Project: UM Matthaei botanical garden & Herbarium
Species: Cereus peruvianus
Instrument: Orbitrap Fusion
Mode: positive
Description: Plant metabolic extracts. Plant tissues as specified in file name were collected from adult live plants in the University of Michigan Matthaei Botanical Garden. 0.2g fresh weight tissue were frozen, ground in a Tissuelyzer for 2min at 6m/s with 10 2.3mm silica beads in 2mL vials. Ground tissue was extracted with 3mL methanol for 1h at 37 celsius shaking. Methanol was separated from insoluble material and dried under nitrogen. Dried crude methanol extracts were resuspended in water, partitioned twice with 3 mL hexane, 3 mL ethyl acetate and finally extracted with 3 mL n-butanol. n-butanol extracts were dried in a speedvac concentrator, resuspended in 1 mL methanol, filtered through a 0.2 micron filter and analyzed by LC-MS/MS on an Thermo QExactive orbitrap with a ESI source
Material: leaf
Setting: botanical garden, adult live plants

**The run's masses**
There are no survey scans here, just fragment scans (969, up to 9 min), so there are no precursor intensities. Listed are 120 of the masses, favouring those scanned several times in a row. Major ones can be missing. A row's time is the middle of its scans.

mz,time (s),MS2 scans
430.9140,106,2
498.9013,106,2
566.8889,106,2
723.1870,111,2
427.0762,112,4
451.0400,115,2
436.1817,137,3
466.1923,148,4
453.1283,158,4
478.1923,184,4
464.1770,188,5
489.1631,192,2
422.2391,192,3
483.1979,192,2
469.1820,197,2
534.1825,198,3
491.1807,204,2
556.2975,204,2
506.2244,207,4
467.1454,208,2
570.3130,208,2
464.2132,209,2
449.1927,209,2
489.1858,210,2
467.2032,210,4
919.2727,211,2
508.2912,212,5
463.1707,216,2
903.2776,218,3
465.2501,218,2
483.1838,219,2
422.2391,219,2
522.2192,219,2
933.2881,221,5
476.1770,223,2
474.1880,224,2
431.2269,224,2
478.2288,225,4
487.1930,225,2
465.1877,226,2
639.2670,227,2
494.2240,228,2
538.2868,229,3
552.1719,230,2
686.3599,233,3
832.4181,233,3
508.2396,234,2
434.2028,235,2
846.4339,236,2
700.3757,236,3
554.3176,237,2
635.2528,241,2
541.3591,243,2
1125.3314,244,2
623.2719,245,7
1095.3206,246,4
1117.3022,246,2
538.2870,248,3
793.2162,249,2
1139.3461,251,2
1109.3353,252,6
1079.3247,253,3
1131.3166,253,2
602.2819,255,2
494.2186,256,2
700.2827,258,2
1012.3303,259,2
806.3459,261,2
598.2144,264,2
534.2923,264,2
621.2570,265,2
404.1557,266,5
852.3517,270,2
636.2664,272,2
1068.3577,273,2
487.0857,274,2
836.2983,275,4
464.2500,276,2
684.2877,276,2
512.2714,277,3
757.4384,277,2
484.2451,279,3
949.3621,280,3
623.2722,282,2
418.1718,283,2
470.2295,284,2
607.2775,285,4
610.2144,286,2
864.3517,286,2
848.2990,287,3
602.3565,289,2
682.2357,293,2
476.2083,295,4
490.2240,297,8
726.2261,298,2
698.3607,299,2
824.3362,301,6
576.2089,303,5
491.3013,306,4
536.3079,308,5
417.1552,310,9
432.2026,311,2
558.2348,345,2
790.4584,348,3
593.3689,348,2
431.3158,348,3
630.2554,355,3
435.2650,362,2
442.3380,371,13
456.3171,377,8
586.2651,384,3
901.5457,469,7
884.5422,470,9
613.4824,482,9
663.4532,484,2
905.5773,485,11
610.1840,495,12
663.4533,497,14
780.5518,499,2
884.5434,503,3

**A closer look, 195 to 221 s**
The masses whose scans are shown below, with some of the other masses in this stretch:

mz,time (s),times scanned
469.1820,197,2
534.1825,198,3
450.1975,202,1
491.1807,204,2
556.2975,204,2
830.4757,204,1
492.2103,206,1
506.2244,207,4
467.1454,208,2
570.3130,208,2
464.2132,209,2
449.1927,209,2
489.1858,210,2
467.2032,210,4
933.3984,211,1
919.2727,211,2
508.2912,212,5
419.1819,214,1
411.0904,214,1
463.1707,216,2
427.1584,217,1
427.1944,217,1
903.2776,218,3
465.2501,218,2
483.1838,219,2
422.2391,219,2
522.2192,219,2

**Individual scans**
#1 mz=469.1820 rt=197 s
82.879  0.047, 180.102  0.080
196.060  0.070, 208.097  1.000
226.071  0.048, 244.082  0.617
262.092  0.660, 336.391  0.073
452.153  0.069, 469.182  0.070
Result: Ion formula probably C21H29N2O10+. This ion alone may not settle the call. Confidence 0.50.
Assigned peaks:
- 469.182 = C21H29N2O10+ (precursor)
- 262.092 = C10H16NO7+
- 244.082 = C10H14NO6+
- 226.071 = C10H12NO5+
- 208.097 = C11H14NO3+
- 196.060 = C9H10NO4+
- 180.102 = C10H14NO2+

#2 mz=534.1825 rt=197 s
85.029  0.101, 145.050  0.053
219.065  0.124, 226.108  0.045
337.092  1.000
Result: Ion formula probably C22H32NO14+. Confidence 0.66.
Assigned peaks:
- 337.092 = C16H17O8+
- 226.108 = C11H16NO4+
- 219.065 = C12H11O4+
- 145.050 = C6H9O4+
- 85.029 = C4H5O2+

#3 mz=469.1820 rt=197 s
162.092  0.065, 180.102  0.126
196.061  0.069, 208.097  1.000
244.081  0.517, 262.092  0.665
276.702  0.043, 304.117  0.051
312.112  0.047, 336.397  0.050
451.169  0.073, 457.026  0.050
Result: Tentative formulas, best first: C21H29N2O10+, score 0.82. Top candidate: [M+H]+ of C21H28N2O10. If C21H29N2O10+: assigned ions: 304.117 C16H18NO5+, 262.092 C10H16NO7+, 244.081 C10H14NO6+, 208.097 C11H14NO3+, 196.061 C9H10NO4+, 180.102 C10H14NO2+, 162.092 C10H12NO+. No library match.

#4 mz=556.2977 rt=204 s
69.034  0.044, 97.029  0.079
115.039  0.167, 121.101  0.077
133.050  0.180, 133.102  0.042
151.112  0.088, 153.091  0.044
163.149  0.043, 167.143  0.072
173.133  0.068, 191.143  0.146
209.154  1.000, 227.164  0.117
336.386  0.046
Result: Ion formula probably C24H46NO13+. Confidence 0.86.
Assigned peaks:
- 227.164 = C13H23O3+
- 209.154 = C13H21O2+
- 191.143 = C13H19O+
- 173.133 = C13H17+
- 167.143 = C11H19O+
- 163.149 = C12H19+
- 153.091 = C9H13O2+
- 151.112 = C10H15O+
- 133.102 = C10H13+
- 133.050 = C5H9O4+
- 121.101 = C9H13+
- 115.039 = C5H7O3+
- 97.029 = C5H5O2+
- 69.034 = C4H5O+

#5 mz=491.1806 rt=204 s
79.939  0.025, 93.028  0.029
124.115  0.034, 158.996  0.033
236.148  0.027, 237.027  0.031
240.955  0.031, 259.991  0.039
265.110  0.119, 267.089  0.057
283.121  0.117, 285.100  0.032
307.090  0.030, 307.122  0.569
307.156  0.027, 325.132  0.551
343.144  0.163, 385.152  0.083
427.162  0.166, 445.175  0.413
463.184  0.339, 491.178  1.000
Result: Precursor loses CH2O2 to 445.175. Tentative formulas, best first: C19H31N4O9S+, score 0.11. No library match.

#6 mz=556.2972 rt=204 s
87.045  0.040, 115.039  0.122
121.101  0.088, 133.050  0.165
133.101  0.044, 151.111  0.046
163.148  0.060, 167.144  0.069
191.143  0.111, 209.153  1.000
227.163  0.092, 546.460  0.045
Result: Ion formula probably C24H46NO13+. Confidence 0.86.
Assigned peaks:
- 227.163 = C13H23O3+
- 209.153 = C13H21O2+
- 191.143 = C13H19O+
- 167.144 = C11H19O+
- 163.148 = C12H19+
- 151.111 = C10H15O+
- 133.101 = C10H13+
- 133.050 = C5H9O4+
- 121.101 = C9H13+
- 115.039 = C5H7O3+
- 87.045 = C4H7O2+

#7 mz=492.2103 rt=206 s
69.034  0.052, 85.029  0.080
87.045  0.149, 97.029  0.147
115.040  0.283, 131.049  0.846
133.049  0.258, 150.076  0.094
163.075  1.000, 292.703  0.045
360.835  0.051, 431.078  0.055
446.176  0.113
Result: C21H34NO12+; most likely C21H30O12 as [M+NH4]+. No structure assigned. Confidence 0.98.
Assigned peaks:
- 446.176 = C20H30O11+•
- 163.075 = C10H11O2+
- 150.076 = C5H12NO4+
- 133.049 = C5H9O4+
- 131.049 = C9H7O+
- 115.040 = C5H7O3+
- 97.029 = C5H5O2+
- 87.045 = C4H7O2+
- 85.029 = C4H5O2+
- 69.034 = C4H5O+
Structure candidates for C21H30O12 [M+NH4]+, most likely first:
- COc1cc(C=CCO)ccc1OC1OC(CO)C(O)C(OC2OCC(O)(CO)C2O)C1O 0.06
- COc1cc(C=CCOC2OC(COC3OCC(O)(CO)C3O)C(O)C(O)C2O)ccc1O 0.04
- COc1cc(C=CCO)ccc1OC1OC(COC2OCC(O)(CO)C2O)C(O)C(O)C1O 0.04
- other 0.86

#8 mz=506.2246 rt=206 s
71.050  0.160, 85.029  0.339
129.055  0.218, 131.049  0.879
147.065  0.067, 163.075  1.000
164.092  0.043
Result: C22H36NO12+; most likely C22H32O12 as [M+NH4]+. No structure assigned. Confidence 0.99.
Assigned peaks:
- 164.092 = C6H14NO4+
- 163.075 = C10H11O2+
- 147.065 = C6H11O4+
- 131.049 = C9H7O+
- 129.055 = C6H9O3+
- 85.029 = C4H5O2+
- 71.050 = C4H7O+
Structure candidates for C22H32O12 [M+NH4]+, most likely first:
- COc1cc(C=CCO)ccc1OC1OC(COC2OC(C)C(O)C(O)C2O)C(O)C(O)C1O 0.19
- other 0.81

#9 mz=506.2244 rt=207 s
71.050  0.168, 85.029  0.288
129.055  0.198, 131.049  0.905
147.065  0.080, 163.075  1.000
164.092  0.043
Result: C22H36NO12+; most likely C22H32O12 as [M+NH4]+. No structure assigned. Confidence 0.99.
Assigned peaks:
- 164.092 = C6H14NO4+
- 163.075 = C10H11O2+
- 147.065 = C6H11O4+
- 131.049 = C9H7O+
- 129.055 = C6H9O3+
- 85.029 = C4H5O2+
- 71.050 = C4H7O+
Structure candidates for C22H32O12 [M+NH4]+, most likely first:
- COc1cc(C=CCO)ccc1OC1OC(COC2OC(C)C(O)C(O)C2O)C(O)C(O)C1O 0.19
- other 0.81

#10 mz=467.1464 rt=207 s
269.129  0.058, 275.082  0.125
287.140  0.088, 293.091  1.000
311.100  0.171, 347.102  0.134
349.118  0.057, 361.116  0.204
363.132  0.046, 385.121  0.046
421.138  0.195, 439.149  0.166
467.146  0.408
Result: Likely metal adduct ion. Confidence 0.54.

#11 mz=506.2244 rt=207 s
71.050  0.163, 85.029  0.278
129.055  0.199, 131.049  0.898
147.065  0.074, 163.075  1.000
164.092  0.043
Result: C22H36NO12+; most likely C22H32O12 as [M+NH4]+. No structure assigned. Confidence 0.99.
Assigned peaks:
- 164.092 = C6H14NO4+
- 163.075 = C10H11O2+
- 147.065 = C6H11O4+
- 131.049 = C9H7O+
- 129.055 = C6H9O3+
- 85.029 = C4H5O2+
- 71.050 = C4H7O+
Structure candidates for C22H32O12 [M+NH4]+, most likely first:
- COc1cc(C=CCO)ccc1OC1OC(COC2OC(C)C(O)C(O)C2O)C(O)C(O)C1O 0.19
- other 0.81

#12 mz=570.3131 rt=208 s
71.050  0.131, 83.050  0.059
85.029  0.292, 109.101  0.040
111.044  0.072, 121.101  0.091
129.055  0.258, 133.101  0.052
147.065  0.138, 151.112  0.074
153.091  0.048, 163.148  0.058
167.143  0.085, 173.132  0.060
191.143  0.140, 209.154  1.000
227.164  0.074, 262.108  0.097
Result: Ion formula probably C25H48NO13+. Confidence 0.61.
Assigned peaks:
- 262.108 = C14H16NO4+
- 227.164 = C13H23O3+
- 209.154 = C13H21O2+
- 191.143 = C13H19O+
- 173.132 = C13H17+
- 167.143 = C11H19O+
- 163.148 = C12H19+
- 153.091 = C9H13O2+
- 151.112 = C10H15O+
- 147.065 = C6H11O4+
- 133.101 = C10H13+
- 129.055 = C6H9O3+
- 121.101 = C9H13+
- 111.044 = C6H7O2+
- 109.101 = C8H13+
- 85.029 = C4H5O2+
- 83.050 = C5H7O+
- 71.050 = C4H7O+

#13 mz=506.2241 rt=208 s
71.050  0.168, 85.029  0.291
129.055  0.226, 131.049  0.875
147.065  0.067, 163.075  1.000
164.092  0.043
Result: C22H36NO12+; most likely C22H32O12 as [M+NH4]+. No structure assigned. Confidence 0.99.
Assigned peaks:
- 164.092 = C6H14NO4+
- 163.075 = C10H11O2+
- 147.065 = C6H11O4+
- 131.049 = C9H7O+
- 129.055 = C6H9O3+
- 85.029 = C4H5O2+
- 71.050 = C4H7O+
Structure candidates for C22H32O12 [M+NH4]+, most likely first:
- COc1cc(C=CCO)ccc1OC1OC(COC2OC(C)C(O)C(O)C2O)C(O)C(O)C1O 0.19
- other 0.81

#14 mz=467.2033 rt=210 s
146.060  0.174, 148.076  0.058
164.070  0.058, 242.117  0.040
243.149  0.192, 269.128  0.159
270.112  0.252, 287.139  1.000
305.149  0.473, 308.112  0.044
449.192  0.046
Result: C22H31N2O9+; most likely C22H30N2O9 as [M+H]+. No structure assigned. Confidence 0.86.
Assigned peaks:
- 449.192 = C22H29N2O8+ (H2O lost)
- 308.112 = C15H18NO6+
- 305.149 = C16H21N2O4+
- 287.139 = C16H19N2O3+
- 270.112 = C16H16NO3+
- 269.128 = C16H17N2O2+
- 243.149 = C15H19N2O+
- 242.117 = C15H16NO2+
- 164.070 = C9H10NO2+
- 148.076 = C9H10NO+
- 146.060 = C9H8NO+

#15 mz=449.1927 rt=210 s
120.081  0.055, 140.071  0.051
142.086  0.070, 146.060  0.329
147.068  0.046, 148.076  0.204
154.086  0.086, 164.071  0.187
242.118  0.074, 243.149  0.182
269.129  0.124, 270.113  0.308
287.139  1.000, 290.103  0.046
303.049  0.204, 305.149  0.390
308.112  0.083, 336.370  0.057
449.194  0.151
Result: Comes out with scan 14, and the two masses fit one molecule, C22H30N2O9, as [M+H]+ there and [M+H-H2O]+ here. That would make the ion C22H29N2O8+.
Assigned peaks:
- 449.194 = C22H29N2O8+ (precursor)
- 308.112 = C15H18NO6+
- 305.149 = C16H21N2O4+
- 303.049 = C15H11O7+
- 290.103 = C15H16NO5+
- 287.139 = C16H19N2O3+
- 270.113 = C16H16NO3+
- 269.129 = C16H17N2O2+
- 243.149 = C15H19N2O+
- 242.118 = C15H16NO2+
- 164.071 = C9H10NO2+
- 154.086 = C8H12NO2+
- 148.076 = C9H10NO+
- 146.060 = C9H8NO+
- 142.086 = C7H12NO2+
- 140.071 = C7H10NO2+
- 120.081 = C8H10N+

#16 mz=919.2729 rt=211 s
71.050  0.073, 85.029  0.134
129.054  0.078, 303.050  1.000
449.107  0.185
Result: Tentatively CC1OC(OCC2OC(OC3C(Oc4c(-c5ccc(O)c(O)c5)oc5cc(OC6OC(C)C(O)C(O)C6O)cc(O)c5c4=O)OC(CO)C(O)C3O)C(O)C(O)C2O)C(O)C(O)C1O or a related isomer (C39H50O25, [M+H]+). Confidence 0.53. Likely class: Flavonoids.
Assigned peaks:
- 449.107 = C21H21O11+
- 303.050 = C15H11O7+
- 129.054 = C6H9O3+
- 85.029 = C4H5O2+
- 71.050 = C4H7O+
Structure candidates for C39H50O25 [M+H]+, most likely first:
- CC1OC(OCC2OC(OC3C(Oc4c(-c5ccc(O)c(O)c5)oc5cc(OC6OC(C)C(O)C(O)C6O)cc(O)c5c4=O)OC(CO)C(O)C3O)C(O)C(O)C2O)C(O)C(O)C1O 0.14
- CC1OC(OCC2OC(Oc3c(-c4ccc(O)c(O)c4)oc4cc(OC5OC(C)C(O)C(O)C5O)cc(O)c4c3=O)C(OC3OC(CO)C(O)C(O)C3O)C(O)C2O)C(O)C(O)C1O 0.05
- Quercetin 3-(glucosyl-(1->4)-rhamnoside) 7-rutinoside, CC1OC(OCC2OC(Oc3cc(O)c4c(=O)c(OC5OC(C)C(OC6OC(CO)C(O)C(O)C6O)C(O)C5O)c(-c5ccc(O)c(O)c5)oc4c3)C(O)C(O)C2O)C(O)C(O)C1O 0.05
- CC1OC(Oc2cc(O)c3c(=O)c(OC4OC(COC5OC(C)C(O)C(OC6OC(CO)C(O)C(O)C6O)C5O)C(O)C(O)C4O)c(-c4ccc(O)c(O)c4)oc3c2)C(O)C(O)C1O (in silico) 0.05
- CC1OC(Oc2cc(O)c3c(=O)c(OC4OC(COC5OC(CO)C(O)C(O)C5O)C(O)C(O)C4OC4OC(C)C(O)C(O)C4O)c(-c4ccc(O)c(O)c4)oc3c2)C(O)C(O)C1O (in silico) 0.05
- other 0.66

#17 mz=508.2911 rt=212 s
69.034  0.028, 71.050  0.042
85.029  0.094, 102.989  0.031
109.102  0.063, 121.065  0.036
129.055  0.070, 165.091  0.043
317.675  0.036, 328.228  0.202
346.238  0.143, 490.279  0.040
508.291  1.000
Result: Ion formula C27H42NO8+; adduct and structure open. Confidence 0.90.
Assigned peaks:
- 508.291 = C27H42NO8+ (precursor)
- 490.279 = C27H40NO7+ (H2O lost)
- 346.238 = C21H32NO3+
- 328.228 = C21H30NO2+
- 165.091 = C10H13O2+
- 129.055 = C6H9O3+
- 121.065 = C8H9O+
- 109.102 = C8H13+
- 85.029 = C4H5O2+
- 71.050 = C4H7O+
- 69.034 = C4H5O+

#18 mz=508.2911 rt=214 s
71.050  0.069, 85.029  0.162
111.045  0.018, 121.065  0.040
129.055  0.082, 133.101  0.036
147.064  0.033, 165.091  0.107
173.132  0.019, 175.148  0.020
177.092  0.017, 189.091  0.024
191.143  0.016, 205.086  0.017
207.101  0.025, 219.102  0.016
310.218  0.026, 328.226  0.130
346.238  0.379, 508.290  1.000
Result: C27H42NO8+; most likely C27H41NO8 as [M+H]+. No structure assigned. Confidence 0.82.
Assigned peaks:
- 508.290 = C27H42NO8+ (precursor)
- 346.238 = C21H32NO3+
- 328.226 = C21H30NO2+
- 310.218 = C21H28NO+
- 219.102 = C13H15O3+
- 207.101 = C12H15O3+
- 205.086 = C12H13O3+
- 191.143 = C13H19O+
- 189.091 = C12H13O2+
- 177.092 = C11H13O2+
- 175.148 = C13H19+
- 173.132 = C13H17+
- 165.091 = C10H13O2+
- 147.064 = C6H11O4+
- 133.101 = C10H13+
- 129.055 = C6H9O3+
- 121.065 = C8H9O+
- 111.045 = C6H7O2+
- 85.029 = C4H5O2+
- 71.050 = C4H7O+

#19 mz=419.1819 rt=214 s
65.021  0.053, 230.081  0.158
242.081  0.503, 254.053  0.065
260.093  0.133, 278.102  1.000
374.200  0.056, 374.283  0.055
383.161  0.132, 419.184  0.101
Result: Ion formula probably C21H27N2O7+. This ion alone may not settle the call. Confidence 0.52.
Assigned peaks:
- 419.184 = C21H27N2O7+ (precursor)
- 383.161 = C21H23N2O5+ (2 H2O lost)
- 278.102 = C14H16NO5+
- 260.093 = C14H14NO4+
- 242.081 = C14H12NO3+
- 230.081 = C13H12NO3+

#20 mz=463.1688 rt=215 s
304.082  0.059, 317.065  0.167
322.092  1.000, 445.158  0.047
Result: Ion formula probably C20H28N2NaO9+. This ion alone may not settle the call. Confidence 0.56.
Assigned peaks:
- 445.158 = C20H26N2NaO8+ (H2O lost)
- 322.092 = C15H16NO7+
- 304.082 = C15H14NO6+

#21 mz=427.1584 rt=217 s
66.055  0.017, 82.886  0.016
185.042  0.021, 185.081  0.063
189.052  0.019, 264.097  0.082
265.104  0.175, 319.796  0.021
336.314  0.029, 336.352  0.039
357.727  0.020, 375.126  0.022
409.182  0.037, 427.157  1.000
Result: Ion formula probably C18H28NaO10+. Confidence 0.70.
Assigned peaks:
- 427.157 = C18H28NaO10+ (precursor)
- 375.126 = C14H24NaO10+ (C4H4 lost)
- 265.104 = C12H18NaO5+
- 264.097 = C12H17NaO5+•
- 189.052 = C9H10NaO3+
- 185.081 = C9H13O4+
- 185.042 = C6H10NaO5+

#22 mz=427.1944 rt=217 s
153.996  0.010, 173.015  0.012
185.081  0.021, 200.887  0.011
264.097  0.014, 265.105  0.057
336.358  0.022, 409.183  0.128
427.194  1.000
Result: C19H32NaO9+; most likely C19H32O9 as [M+Na]+. No structure assigned. A better scan would help confirm this. Confidence 0.76.
Assigned peaks:
- 427.194 = C19H32NaO9+ (precursor)
- 409.183 = C19H30NaO8+ (H2O lost)
- 265.105 = C12H18NaO5+
- 264.097 = C12H17NaO5+•
- 185.081 = C9H13O4+

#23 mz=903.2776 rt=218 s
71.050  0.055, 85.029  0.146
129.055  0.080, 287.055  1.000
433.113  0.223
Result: C39H51O24+; most likely C39H50O24 as [M+H]+. No structure assigned. Confidence 0.99. Likely class: Flavonoids.
Assigned peaks:
- 433.113 = C21H21O10+
- 287.055 = C15H11O6+
- 129.055 = C6H9O3+
- 85.029 = C4H5O2+
- 71.050 = C4H7O+
Structure candidates for C39H50O24 [M+H]+, most likely first:
- CC1OC(Oc2c(-c3ccc(O)cc3)oc3cc(OC4OC(C)C(O)C(O)C4OC4OC(CO)C(O)C(O)C4OC4OC(CO)C(O)C(O)C4O)cc(O)c3c2=O)C(O)C(O)C1O 0.13
- CC1OC(OCC2OC(OC3C(Oc4c(-c5ccc(O)cc5)oc5cc(OC6OC(C)C(O)C(O)C6O)cc(O)c5c4=O)OC(CO)C(O)C3O)C(O)C(O)C2O)C(O)C(O)C1O 0.08
- CC1OC(OC2C(O)C(C)OC(Oc3cc(O)c4c(=O)c(OC5OC(COC6OC(CO)C(O)C(O)C6O)C(O)C(O)C5O)c(-c5ccc(O)cc5)oc4c3)C2O)C(O)C(O)C1O 0.07
- CC1OC(Oc2cc(O)c3c(=O)c(OC4OC(C)C(OC5OC(CO)C(O)C(O)C5O)C(O)C4O)c(-c4ccc(O)cc4)oc3c2)C(O)C(O)C1OC1OC(CO)C(O)C(O)C1O 0.04
- other 0.68

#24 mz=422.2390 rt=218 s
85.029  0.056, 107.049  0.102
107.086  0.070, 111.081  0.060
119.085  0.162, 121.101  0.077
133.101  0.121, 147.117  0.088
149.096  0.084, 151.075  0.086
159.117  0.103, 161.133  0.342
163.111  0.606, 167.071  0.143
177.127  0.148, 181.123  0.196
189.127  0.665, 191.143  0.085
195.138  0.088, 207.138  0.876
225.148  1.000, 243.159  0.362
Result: Comes out with scan 22, and the two masses fit one molecule, C19H32O9, as [M+Na]+ there and [M+NH4]+ here. So this ion is probably C19H36NO9+.
Assigned peaks:
- 243.159 = C13H23O4+
- 225.148 = C13H21O3+
- 207.138 = C13H19O2+
- 195.138 = C12H19O2+
- 191.143 = C13H19O+
- 189.127 = C13H17O+
- 181.123 = C11H17O2+
- 177.127 = C12H17O+
- 167.071 = C9H11O3+
- 163.111 = C11H15O+
- 161.133 = C12H17+
- 159.117 = C12H15+
- 151.075 = C9H11O2+
- 149.096 = C10H13O+
- 147.117 = C11H15+
- 133.101 = C10H13+
- 121.101 = C9H13+
- 119.085 = C9H11+
- 111.081 = C7H11O+
- 107.086 = C8H11+
- 107.049 = C7H7O+
- 85.029 = C4H5O2+

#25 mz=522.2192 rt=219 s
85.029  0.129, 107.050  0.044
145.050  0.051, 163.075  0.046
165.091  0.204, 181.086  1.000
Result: C22H36NO13+; most likely C22H32O13 as [M+NH4]+. No structure assigned. Confidence 0.99.
Assigned peaks:
- 181.086 = C10H13O3+
- 165.091 = C10H13O2+
- 163.075 = C10H11O2+
- 145.050 = C6H9O4+
- 107.050 = C7H7O+
- 85.029 = C4H5O2+

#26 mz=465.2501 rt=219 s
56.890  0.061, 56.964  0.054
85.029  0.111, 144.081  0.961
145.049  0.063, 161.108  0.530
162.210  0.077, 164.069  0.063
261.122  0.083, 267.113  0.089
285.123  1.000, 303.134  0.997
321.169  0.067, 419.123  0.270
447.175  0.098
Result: Small ions: 161.108 C10H13N2+, 144.081 C10H10N+, 85.029 C4H5O2+. Tentative formulas, best first: C26H33N4O4+, score 0.41. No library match.

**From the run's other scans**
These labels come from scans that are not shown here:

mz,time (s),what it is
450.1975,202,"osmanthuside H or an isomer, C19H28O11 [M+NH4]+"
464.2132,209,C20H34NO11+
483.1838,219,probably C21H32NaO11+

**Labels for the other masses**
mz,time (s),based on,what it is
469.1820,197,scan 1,tentatively C21H29N2O10+
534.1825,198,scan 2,tentatively C22H32NO14+
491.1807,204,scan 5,unknown
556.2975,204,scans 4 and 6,tentatively C24H46NO13+
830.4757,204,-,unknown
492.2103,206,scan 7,probably C21H30O12 [M+NH4]+
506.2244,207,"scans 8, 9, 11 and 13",probably C22H32O12 [M+NH4]+
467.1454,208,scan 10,probably a metal adduct ion
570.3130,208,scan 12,tentatively C25H48NO13+
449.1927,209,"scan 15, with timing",probably [M+H-H2O]+ of the molecule that gives 467.2032 (C22H30N2O9)
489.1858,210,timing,probably [M+Na]+ of the molecule that gives 467.2032 (C22H30N2O9)
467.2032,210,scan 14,probably C22H30N2O9 [M+H]+
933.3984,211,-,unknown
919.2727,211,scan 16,"tentatively CC1OC(OCC2OC(OC3C(Oc4c(-c5ccc(O)c(O)c5)oc5cc(OC6OC(C)C(O)C(O)C6O)cc(O)c5c4=O)OC(CO)C(O)C3O)C(O)C(O)C2O)C(O)C(O)C1O or an isomer, C39H50O25 [M+H]+"
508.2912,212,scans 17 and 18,probably C27H41NO8 [M+H]+
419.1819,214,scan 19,tentatively C21H27N2O7+
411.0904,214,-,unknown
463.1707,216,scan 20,tentatively C20H28N2NaO9+
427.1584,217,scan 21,tentatively C18H28NaO10+
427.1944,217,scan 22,probably C19H32O9 [M+Na]+
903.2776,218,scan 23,probably C39H50O24 [M+H]+
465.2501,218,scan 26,unknown
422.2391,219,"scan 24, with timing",probably [M+NH4]+ of the molecule that gives 427.1944 (C19H32O9)
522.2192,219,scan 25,probably C22H32O13 [M+NH4]+

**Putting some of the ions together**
- At 210 s, 3 masses probably come from one molecule, C22H30N2O9: 467.2032 [M+H]+, 489.1858 [M+Na]+ and 449.1927 [M+H-H2O]+.
- At 217 s, 2 masses probably come from one molecule, C19H32O9: 427.1944 [M+Na]+ and 422.2391 [M+NH4]+.